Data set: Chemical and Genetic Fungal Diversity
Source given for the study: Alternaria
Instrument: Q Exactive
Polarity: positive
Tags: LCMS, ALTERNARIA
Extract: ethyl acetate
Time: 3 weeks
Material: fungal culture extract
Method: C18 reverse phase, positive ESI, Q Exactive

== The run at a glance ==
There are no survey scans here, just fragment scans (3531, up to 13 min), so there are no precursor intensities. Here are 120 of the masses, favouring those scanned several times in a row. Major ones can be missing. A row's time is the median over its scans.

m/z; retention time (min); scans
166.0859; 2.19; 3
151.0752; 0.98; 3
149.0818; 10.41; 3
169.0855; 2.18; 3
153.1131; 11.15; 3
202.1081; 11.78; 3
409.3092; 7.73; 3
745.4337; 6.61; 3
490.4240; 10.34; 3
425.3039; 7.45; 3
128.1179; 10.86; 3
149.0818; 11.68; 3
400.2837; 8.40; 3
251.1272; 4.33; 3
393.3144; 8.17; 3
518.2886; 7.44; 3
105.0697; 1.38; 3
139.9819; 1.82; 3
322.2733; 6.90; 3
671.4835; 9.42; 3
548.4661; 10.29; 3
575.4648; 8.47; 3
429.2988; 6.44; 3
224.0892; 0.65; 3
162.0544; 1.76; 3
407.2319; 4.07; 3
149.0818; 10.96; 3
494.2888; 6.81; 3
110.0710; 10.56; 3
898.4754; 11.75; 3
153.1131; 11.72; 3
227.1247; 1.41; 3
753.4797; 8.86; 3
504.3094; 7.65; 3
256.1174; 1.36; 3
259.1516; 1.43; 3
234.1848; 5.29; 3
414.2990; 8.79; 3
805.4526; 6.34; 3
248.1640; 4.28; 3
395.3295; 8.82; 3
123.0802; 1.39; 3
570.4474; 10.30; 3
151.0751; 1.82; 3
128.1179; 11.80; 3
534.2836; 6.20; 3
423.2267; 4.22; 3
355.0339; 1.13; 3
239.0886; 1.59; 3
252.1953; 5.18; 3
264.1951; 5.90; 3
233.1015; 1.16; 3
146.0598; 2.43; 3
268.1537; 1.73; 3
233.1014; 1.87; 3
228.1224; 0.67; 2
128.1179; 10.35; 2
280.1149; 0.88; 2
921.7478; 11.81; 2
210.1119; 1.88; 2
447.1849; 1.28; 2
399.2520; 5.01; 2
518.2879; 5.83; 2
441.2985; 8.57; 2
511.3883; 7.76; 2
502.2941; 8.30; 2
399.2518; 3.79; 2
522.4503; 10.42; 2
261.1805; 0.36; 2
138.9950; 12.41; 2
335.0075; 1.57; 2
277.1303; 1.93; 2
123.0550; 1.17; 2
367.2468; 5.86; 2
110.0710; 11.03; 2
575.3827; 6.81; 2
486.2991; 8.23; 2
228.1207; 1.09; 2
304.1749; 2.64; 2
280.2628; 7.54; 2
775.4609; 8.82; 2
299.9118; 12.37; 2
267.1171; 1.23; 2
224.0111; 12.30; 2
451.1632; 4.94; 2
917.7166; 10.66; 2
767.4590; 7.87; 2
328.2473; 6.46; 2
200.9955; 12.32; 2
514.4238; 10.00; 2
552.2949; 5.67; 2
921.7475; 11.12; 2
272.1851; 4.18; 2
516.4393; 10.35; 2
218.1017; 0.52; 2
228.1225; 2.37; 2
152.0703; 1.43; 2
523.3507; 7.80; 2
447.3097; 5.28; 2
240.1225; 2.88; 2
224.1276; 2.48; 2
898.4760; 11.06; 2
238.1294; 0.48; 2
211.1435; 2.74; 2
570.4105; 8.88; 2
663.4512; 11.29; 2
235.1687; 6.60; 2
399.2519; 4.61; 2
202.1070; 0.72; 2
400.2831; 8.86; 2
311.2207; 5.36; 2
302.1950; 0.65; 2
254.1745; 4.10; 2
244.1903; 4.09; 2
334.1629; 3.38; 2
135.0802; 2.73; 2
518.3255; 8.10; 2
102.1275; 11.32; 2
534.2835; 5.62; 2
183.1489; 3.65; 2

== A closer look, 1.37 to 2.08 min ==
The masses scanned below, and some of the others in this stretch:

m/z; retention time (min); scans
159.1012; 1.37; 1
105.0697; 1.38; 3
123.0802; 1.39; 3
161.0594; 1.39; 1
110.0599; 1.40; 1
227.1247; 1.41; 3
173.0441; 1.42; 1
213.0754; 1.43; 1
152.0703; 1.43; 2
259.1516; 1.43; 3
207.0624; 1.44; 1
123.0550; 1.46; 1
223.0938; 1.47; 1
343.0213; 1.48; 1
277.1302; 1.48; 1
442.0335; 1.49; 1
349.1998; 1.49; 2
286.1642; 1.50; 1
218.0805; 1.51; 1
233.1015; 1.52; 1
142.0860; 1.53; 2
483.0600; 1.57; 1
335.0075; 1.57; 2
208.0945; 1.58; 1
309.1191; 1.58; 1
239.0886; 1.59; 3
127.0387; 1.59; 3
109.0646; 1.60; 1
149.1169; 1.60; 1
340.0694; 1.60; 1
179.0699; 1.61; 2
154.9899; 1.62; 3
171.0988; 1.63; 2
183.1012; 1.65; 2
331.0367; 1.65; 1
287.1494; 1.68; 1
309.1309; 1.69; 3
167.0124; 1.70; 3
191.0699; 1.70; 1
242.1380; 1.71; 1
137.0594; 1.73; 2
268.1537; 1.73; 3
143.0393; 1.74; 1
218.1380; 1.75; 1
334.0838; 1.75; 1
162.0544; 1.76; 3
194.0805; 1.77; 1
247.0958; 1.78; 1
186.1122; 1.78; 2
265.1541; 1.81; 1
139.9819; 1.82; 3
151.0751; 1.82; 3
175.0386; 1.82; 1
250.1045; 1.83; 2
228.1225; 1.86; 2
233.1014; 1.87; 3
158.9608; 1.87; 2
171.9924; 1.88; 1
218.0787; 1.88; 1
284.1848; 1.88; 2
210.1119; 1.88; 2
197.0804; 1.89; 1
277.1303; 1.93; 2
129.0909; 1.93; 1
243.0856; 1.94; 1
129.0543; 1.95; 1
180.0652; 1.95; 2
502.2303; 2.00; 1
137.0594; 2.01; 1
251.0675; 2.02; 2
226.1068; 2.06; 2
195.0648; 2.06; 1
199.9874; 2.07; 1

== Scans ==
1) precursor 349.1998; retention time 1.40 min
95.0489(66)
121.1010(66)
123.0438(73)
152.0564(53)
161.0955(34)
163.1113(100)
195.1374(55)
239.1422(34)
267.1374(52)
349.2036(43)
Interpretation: Ion formula C20H29O5+; adduct and structure open.
Fragment ions: 95.0489 C6H7O+; 121.1010 C9H13+; 123.0438 C7H7O2+; 161.0955 C11H13O+; 163.1113 C11H15O+; 195.1374 C12H19O2+; 239.1422 C17H19O+; 267.1374 C18H19O2+; 349.2036 C20H29O5+ (precursor)

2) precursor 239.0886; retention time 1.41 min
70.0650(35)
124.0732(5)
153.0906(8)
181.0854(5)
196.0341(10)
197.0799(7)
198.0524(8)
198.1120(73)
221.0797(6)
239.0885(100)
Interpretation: By mass alone: 70.0650 C4H8N+.

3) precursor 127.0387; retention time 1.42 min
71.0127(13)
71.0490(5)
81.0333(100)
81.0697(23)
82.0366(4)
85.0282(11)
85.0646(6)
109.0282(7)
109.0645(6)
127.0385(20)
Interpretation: Ion formula C6H7O3+; adduct and structure open.
Fragment ions: 71.0127 C3H3O2+ loss of C3H4O; 71.0490 C4H7O+ loss of C2O2; 81.0333 C5H5O+ loss of CH2O2; 85.0282 C4H5O2+ loss of C2H2O; 109.0282 C6H5O2+ loss of H2O; 127.0385 C6H7O3+ (precursor)

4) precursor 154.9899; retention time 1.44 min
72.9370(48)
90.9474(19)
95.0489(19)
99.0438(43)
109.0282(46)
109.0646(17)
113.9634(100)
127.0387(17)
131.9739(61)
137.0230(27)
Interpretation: Reads as iron adduct ion (FeC4H7N2O+).

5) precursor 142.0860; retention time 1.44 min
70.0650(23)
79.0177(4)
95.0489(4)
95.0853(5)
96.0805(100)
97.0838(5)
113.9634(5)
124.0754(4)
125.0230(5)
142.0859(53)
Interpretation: Ion formula C7H12NO2+; adduct and structure open.
Fragment ions: 70.0650 C4H8N+ loss of C3H4O2; 79.0177 C5H3O+; 95.0489 C6H7O+ loss of CH5NO; 96.0805 C6H10N+ loss of CH2O2; 142.0859 C7H12NO2+ (precursor)

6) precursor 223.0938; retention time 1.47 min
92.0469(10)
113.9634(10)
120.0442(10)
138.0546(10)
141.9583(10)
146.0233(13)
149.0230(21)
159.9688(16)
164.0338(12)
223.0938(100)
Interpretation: Ion formula probably C10H16NaO4+. This ion alone may not settle the call.

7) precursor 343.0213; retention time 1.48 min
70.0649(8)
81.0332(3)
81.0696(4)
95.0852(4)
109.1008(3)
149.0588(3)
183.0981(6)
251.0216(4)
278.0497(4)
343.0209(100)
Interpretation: By mass alone: 109.1008 C8H13+, 95.0852 C7H11+, 81.0696 C6H9+, 81.0332 C5H5O+, 70.0649 C4H8N+.

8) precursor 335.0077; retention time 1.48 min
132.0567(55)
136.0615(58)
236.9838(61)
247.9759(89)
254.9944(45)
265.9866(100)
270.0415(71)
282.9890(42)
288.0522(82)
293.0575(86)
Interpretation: No confident match or formula.

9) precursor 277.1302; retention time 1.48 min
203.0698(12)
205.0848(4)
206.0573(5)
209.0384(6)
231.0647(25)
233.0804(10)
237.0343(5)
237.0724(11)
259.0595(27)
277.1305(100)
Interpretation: Reads as metal adduct ion.

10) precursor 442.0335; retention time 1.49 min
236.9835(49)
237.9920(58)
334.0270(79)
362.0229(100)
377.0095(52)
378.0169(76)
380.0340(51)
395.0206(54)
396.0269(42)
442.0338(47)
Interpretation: Losses from the precursor: CH2O2 + H2O to 378.0169. Tentative formulas, best first: C19H12N3O8S+ 0.22.

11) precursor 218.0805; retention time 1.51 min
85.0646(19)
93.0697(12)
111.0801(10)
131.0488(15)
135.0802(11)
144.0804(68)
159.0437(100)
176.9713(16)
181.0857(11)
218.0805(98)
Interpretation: Ion formula probably C12H12NO3+.
Fragment ions: 93.0697 C7H9+; 131.0488 C9H7O+ loss of C3H5NO2; 135.0802 C9H11O+ loss of C3HNO2; 144.0804 C10H10N+ loss of C2H2O3; 159.0437 C10H7O2+ loss of C2H5NO; 218.0805 C12H12NO3+ (precursor)

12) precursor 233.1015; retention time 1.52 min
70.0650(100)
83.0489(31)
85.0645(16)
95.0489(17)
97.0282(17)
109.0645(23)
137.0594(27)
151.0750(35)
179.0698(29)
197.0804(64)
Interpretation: Losses from the precursor: 2 H2O to 197.0804, 3 H2O to 179.0698. By mass alone: 109.0645 C7H9O+, 97.0282 C5H5O2+, 95.0489 C6H7O+, 85.0645 C5H9O+, 83.0489 C5H7O+, 70.0650 C4H8N+.

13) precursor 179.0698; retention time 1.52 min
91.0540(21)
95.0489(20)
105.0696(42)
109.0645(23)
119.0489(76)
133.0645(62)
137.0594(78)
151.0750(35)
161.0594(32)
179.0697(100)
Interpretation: Ion formula C10H11O3+; adduct and structure open. Possibly formed in the source.
Fragment ions: 91.0540 C7H7+ loss of C3H4O3; 95.0489 C6H7O+ loss of C4H4O2; 105.0696 C8H9+ loss of C2H2O3; 109.0645 C7H9O+ loss of C3H2O2; 119.0489 C8H7O+ loss of C2H4O2; 133.0645 C9H9O+ loss of CH2O2; 137.0594 C8H9O2+ loss of C2H2O; 151.0750 C9H11O2+ loss of CO; 161.0594 C10H9O2+ loss of H2O; 179.0697 C10H11O3+ (precursor)

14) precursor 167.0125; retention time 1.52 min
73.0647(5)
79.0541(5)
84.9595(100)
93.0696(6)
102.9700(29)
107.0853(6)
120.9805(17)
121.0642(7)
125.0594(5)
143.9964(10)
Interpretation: Reads as inorganic or metal-containing ion.

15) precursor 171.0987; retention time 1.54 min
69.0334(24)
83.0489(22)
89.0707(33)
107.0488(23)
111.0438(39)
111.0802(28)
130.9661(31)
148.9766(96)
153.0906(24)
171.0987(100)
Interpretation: By mass alone: 111.0438 C6H7O2+.

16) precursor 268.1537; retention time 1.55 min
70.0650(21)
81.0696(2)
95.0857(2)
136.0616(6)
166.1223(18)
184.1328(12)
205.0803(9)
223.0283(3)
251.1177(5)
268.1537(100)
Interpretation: Ion formula probably C14H22NO4+.
Fragment ions: 70.0650 C4H8N+; 81.0696 C6H9+; 95.0857 C7H11+; 166.1223 C10H16NO+; 184.1328 C10H18NO2+ loss of C4H4O2; 268.1537 C14H22NO4+ (precursor)

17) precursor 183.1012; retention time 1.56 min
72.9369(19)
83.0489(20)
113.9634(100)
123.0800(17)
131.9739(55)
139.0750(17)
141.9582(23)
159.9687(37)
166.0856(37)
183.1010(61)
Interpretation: Likely formula C10H14O3 ([M+H]+, ion C10H15O3+). Some main peaks are unassigned, so the spectrum may be mixed.

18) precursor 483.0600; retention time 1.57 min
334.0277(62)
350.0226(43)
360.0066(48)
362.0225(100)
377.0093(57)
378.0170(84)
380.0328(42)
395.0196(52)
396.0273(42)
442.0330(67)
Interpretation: Reads as iron adduct ion (FeC16H27O11S+).

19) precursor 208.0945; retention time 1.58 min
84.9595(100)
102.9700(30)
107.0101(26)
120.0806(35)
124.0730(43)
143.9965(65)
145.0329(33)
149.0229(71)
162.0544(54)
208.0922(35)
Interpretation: Ion formula probably C9H15NNaO3+. This ion alone may not settle the call. Some main peaks are unassigned, so the spectrum may be mixed.

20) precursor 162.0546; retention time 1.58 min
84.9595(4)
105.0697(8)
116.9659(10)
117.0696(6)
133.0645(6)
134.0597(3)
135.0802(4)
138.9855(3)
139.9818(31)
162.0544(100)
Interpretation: Ion formula probably C9H8NO2+.

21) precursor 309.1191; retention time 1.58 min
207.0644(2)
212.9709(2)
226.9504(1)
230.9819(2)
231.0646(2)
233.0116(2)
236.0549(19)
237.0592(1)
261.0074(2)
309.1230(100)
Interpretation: Not annotated.

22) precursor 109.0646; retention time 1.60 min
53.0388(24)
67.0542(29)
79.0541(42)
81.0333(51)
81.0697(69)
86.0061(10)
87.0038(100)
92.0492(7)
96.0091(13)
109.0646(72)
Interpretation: Likely formula C7H8O ([M+H]+, ion C7H9O+).
Possible structures for C7H8O [M+H]+ (probability): 2-Allylfuran, C=CCc1ccco1 0.06; 3-prop-2-enylfuran, C=CCc1ccoc1 0.04; none of these 0.90
Fragment ions: 53.0388 C4H5+ loss of C3H4O; 67.0542 C5H7+ loss of C2H2O; 79.0541 C6H7+ loss of CH2O; 81.0333 C5H5O+ loss of C2H4; 81.0697 C6H9+ loss of CO; 109.0646 C7H9O+ (precursor)

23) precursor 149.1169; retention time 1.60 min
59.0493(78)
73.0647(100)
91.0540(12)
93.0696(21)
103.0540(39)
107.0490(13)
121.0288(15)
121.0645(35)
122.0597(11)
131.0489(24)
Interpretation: Likely formula C7H16O3 ([M+H]+, ion C7H17O3+).

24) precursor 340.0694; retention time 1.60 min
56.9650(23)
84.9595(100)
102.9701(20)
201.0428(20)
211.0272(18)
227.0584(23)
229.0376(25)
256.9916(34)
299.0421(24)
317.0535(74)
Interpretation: Losses from the precursor: C5H7NO3 to 211.0272.

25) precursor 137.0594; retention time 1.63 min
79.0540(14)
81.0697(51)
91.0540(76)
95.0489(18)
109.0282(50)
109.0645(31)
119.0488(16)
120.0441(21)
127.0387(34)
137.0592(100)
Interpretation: Ion formula C8H9O2+; adduct and structure open. Possibly formed in the source.
Fragment ions: 79.0540 C6H7+ loss of C2H2O2; 81.0697 C6H9+ loss of C2O2; 91.0540 C7H7+ loss of CH2O2; 95.0489 C6H7O+ loss of C2H2O; 109.0282 C6H5O2+ loss of C2H4; 109.0645 C7H9O+ loss of CO; 119.0488 C8H7O+ loss of H2O; 137.0592 C8H9O2+ (precursor)

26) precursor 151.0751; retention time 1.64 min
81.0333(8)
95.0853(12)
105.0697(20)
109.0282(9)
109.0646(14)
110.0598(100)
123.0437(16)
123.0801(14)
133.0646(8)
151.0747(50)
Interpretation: Ion formula C9H11O2+; adduct and structure open.

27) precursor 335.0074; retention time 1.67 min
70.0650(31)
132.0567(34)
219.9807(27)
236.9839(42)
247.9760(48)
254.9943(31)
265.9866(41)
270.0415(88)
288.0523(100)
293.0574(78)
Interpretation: By mass alone: 70.0650 C4H8N+.

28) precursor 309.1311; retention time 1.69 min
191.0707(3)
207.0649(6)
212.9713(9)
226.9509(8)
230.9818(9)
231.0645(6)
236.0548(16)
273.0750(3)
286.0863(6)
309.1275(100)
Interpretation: Unassigned.

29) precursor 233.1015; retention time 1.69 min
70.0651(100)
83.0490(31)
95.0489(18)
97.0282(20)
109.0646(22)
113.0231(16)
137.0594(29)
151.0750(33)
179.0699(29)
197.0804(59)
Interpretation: Losses from the precursor: 2 H2O to 197.0804, 3 H2O to 179.0699. By mass alone: 113.0231 C5H5O3+, 109.0646 C7H9O+, 97.0282 C5H5O2+, 95.0489 C6H7O+, 83.0490 C5H7O+, 70.0651 C4H8N+.

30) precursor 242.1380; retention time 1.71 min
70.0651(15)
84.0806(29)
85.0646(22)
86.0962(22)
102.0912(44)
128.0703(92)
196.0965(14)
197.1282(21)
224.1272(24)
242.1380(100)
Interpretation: Ion formula C12H20NO4+; adduct and structure open.
Fragment ions: 70.0651 C4H8N+; 84.0806 C5H10N+; 85.0646 C5H9O+; 86.0962 C5H12N+; 102.0912 C5H12NO+; 128.0703 C6H10NO2+; 196.0965 C10H14NO3+ loss of C2H6O; 224.1272 C12H18NO3+ loss of H2O; 242.1380 C12H20NO4+ (precursor)

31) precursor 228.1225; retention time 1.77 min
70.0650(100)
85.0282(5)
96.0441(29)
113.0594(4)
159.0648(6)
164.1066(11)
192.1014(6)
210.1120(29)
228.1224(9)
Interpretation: Likely formula C11H17NO4 ([M+H]+, ion C11H18NO4+).
Fragment ions: 70.0650 C4H8N+; 85.0282 C4H5O2+; 96.0441 C5H6NO+; 113.0594 C6H9O2+; 159.0648 C7H11O4+ loss of C4H7N; 164.1066 C10H14NO+ loss of CH2O2 + H2O; 192.1014 C11H14NO2+ loss of 2 H2O; 210.1120 C11H16NO3+ loss of H2O; 228.1224 C11H18NO4+ (precursor)

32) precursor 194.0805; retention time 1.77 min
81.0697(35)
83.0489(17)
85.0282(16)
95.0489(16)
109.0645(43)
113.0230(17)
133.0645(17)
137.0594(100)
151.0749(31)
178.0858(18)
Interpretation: Ion formula C10H12NO3+; adduct and structure open.
Fragment ions: 81.0697 C6H9+; 83.0489 C5H7O+; 85.0282 C4H5O2+; 95.0489 C6H7O+ loss of C4H5NO2; 109.0645 C7H9O+ loss of C3H3NO2; 113.0230 C5H5O3+ loss of C5H7N; 133.0645 C9H9O+ loss of CH3NO2; 137.0594 C8H9O2+ loss of C2H3NO; 151.0749 C9H11O2+ loss of HNCO

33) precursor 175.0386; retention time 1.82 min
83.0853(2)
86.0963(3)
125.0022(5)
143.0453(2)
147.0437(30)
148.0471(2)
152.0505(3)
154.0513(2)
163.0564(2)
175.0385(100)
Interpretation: Ion formula probably C10H7O3+.
Possible structures for C10H6O3 [M+H]+ (probability): 4-oxochromene-6-carbaldehyde, O=Cc1ccc2occc(=O)c2c1 0.21; O=Cc1coc2ccccc2c1=O 0.04; 5-Hydroxy-1,4-naphthoquinone, O=C1C=CC(=O)c2c(O)cccc21 0.04; 4-oxochromene-8-carbaldehyde, O=Cc1cccc2c(=O)ccoc12 0.03; none of these 0.68
Fragment ions: 147.0437 C9H7O2+ loss of CO; 175.0385 C10H7O3+ (precursor)

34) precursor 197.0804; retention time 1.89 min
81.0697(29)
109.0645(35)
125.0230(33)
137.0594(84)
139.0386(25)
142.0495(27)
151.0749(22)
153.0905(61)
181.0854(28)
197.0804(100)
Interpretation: Ion formula C10H13O4+; adduct and structure open. Possibly formed in the source.
Fragment ions: 81.0697 C6H9+; 109.0645 C7H9O+ loss of C3H4O3; 125.0230 C6H5O3+ loss of C4H8O; 137.0594 C8H9O2+ loss of C2H4O2; 139.0386 C7H7O3+ loss of C3H6O; 151.0749 C9H11O2+ loss of CH2O2; 153.0905 C9H13O2+ loss of CO2; 197.0804 C10H13O4+ (precursor)

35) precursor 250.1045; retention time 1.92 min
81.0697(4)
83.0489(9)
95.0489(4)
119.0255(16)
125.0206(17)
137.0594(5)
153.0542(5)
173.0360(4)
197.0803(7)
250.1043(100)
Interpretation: Appears at about the same time as scan 31, and together they fit one molecule, C11H17NO4, as [M+H]+ there and [M+Na]+ here. The ion is then C11H17NNaO4+.
Fragment ions: 81.0697 C6H9+; 83.0489 C5H7O+; 95.0489 C6H7O+; 125.0206 C4H6NaO3+; 137.0594 C8H9O2+; 153.0542 C8H9O3+ loss of C3H8NNaO; 197.0803 C10H13O4+ loss of CH4NNa; 250.1043 C11H17NNaO4+ (precursor)

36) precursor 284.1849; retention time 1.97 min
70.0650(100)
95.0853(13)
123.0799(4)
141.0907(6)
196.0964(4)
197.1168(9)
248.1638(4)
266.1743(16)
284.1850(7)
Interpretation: Ion formula C15H26NO4+; adduct and structure open. Class: Organooxygen compounds.
Fragment ions: 70.0650 C4H8N+; 95.0853 C7H11+; 123.0799 C8H11O+; 141.0907 C8H13O2+; 196.0964 C10H14NO3+ loss of C5H12O; 197.1168 C11H17O3+ loss of C4H9NO; 248.1638 C15H22NO2+ loss of 2 H2O; 266.1743 C15H24NO3+ loss of H2O; 284.1850 C15H26NO4+ (precursor)

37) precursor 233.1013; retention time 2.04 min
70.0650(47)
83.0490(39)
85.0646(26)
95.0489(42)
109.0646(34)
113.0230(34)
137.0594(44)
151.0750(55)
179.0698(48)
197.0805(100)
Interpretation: Losses from the precursor: 2 H2O to 197.0805, 3 H2O to 179.0698. By mass alone: 113.0230 C5H5O3+, 109.0646 C7H9O+, 95.0489 C6H7O+, 85.0646 C5H9O+, 83.0490 C5H7O+, 70.0650 C4H8N+.

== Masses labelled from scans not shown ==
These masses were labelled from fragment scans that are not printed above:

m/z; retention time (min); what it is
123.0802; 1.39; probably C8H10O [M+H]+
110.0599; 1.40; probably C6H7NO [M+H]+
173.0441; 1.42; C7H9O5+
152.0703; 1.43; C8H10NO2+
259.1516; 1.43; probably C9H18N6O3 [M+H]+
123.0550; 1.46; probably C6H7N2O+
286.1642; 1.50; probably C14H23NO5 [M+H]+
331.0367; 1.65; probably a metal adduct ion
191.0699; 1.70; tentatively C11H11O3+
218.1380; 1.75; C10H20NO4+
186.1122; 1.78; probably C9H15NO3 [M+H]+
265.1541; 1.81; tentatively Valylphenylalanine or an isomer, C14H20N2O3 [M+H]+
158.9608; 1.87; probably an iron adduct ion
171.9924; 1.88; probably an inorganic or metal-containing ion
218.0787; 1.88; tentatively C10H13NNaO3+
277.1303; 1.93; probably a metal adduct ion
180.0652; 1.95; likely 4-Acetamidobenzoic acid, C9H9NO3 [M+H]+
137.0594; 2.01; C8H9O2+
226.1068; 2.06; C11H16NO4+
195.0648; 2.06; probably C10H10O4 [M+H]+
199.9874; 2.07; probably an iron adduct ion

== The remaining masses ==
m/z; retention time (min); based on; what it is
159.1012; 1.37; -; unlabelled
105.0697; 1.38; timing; probably [M+H-H2O]+ of the molecule that gives 123.0802 (C8H10O)
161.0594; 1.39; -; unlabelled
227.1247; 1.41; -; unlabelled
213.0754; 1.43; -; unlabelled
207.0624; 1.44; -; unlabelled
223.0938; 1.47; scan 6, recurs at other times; tentatively C10H16NaO4+ (perhaps background, or a peak's tail)
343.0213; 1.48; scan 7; unlabelled
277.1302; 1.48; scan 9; probably a metal adduct ion
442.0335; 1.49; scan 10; unlabelled
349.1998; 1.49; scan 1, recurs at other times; C20H29O5+ (perhaps background, or a peak's tail)
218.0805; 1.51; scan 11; tentatively C12H12NO3+
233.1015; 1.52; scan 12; unlabelled
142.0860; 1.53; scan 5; C7H12NO2+
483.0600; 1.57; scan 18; probably an iron adduct ion
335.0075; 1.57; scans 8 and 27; unlabelled
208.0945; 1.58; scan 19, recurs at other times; tentatively C9H15NNaO3+ (the spectrum may be mixed) (perhaps background, or a peak's tail)
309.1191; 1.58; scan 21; unlabelled
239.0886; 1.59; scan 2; unlabelled
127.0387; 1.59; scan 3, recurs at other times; C6H7O3+ (perhaps background, or a peak's tail)
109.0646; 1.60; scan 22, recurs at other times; probably C7H8O [M+H]+ (perhaps background, or a peak's tail)
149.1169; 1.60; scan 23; probably C7H16O3 [M+H]+
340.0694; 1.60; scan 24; unlabelled
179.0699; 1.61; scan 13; C10H11O3+
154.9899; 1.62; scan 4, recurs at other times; probably an iron adduct ion (perhaps background, or a peak's tail)
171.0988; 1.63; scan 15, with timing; probably [M+Na]+ of the molecule that gives 149.1169 (C7H16O3)
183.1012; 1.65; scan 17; probably C10H14O3 [M+H]+ (the spectrum may be mixed)
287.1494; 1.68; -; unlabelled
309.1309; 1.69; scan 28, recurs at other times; unlabelled (perhaps background, or a peak's tail)
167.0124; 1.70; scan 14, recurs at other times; probably an inorganic or metal-containing ion (perhaps background, or a peak's tail)
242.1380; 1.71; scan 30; C12H20NO4+
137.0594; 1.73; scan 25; C8H9O2+
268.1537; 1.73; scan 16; tentatively C14H22NO4+
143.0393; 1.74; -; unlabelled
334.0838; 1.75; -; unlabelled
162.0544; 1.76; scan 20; tentatively C9H8NO2+
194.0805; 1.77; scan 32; C10H12NO3+
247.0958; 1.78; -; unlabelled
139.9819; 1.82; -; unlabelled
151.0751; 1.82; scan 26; probably C9H11O2+
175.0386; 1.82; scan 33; tentatively C10H7O3+
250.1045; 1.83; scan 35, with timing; probably [M+Na]+ of the molecule that gives 228.1225 (C11H17NO4)
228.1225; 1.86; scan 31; probably C11H17NO4 [M+H]+
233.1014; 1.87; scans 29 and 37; unlabelled
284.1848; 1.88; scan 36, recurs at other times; C15H26NO4+ (perhaps background, or a peak's tail)
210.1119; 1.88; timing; probably [M+H-H2O]+ of the molecule that gives 228.1225 (C11H17NO4)
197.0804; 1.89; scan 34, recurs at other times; C10H13O4+ (perhaps background, or a peak's tail)
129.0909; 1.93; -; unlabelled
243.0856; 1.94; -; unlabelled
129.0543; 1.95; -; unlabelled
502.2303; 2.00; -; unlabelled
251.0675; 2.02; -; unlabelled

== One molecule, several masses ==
- At 1.39 min, 2 masses probably come from one molecule, C8H10O: 123.0802 [M+H]+ and 105.0697 [M+H-H2O]+.
- At 1.60 min, 2 masses probably come from one molecule, C7H16O3: 149.1169 [M+H]+ and 171.0988 [M+Na]+.
- At 1.86 min, 3 masses probably come from one molecule, C11H17NO4: 228.1225 [M+H]+, 250.1045 [M+Na]+ and 210.1119 [M+H-H2O]+.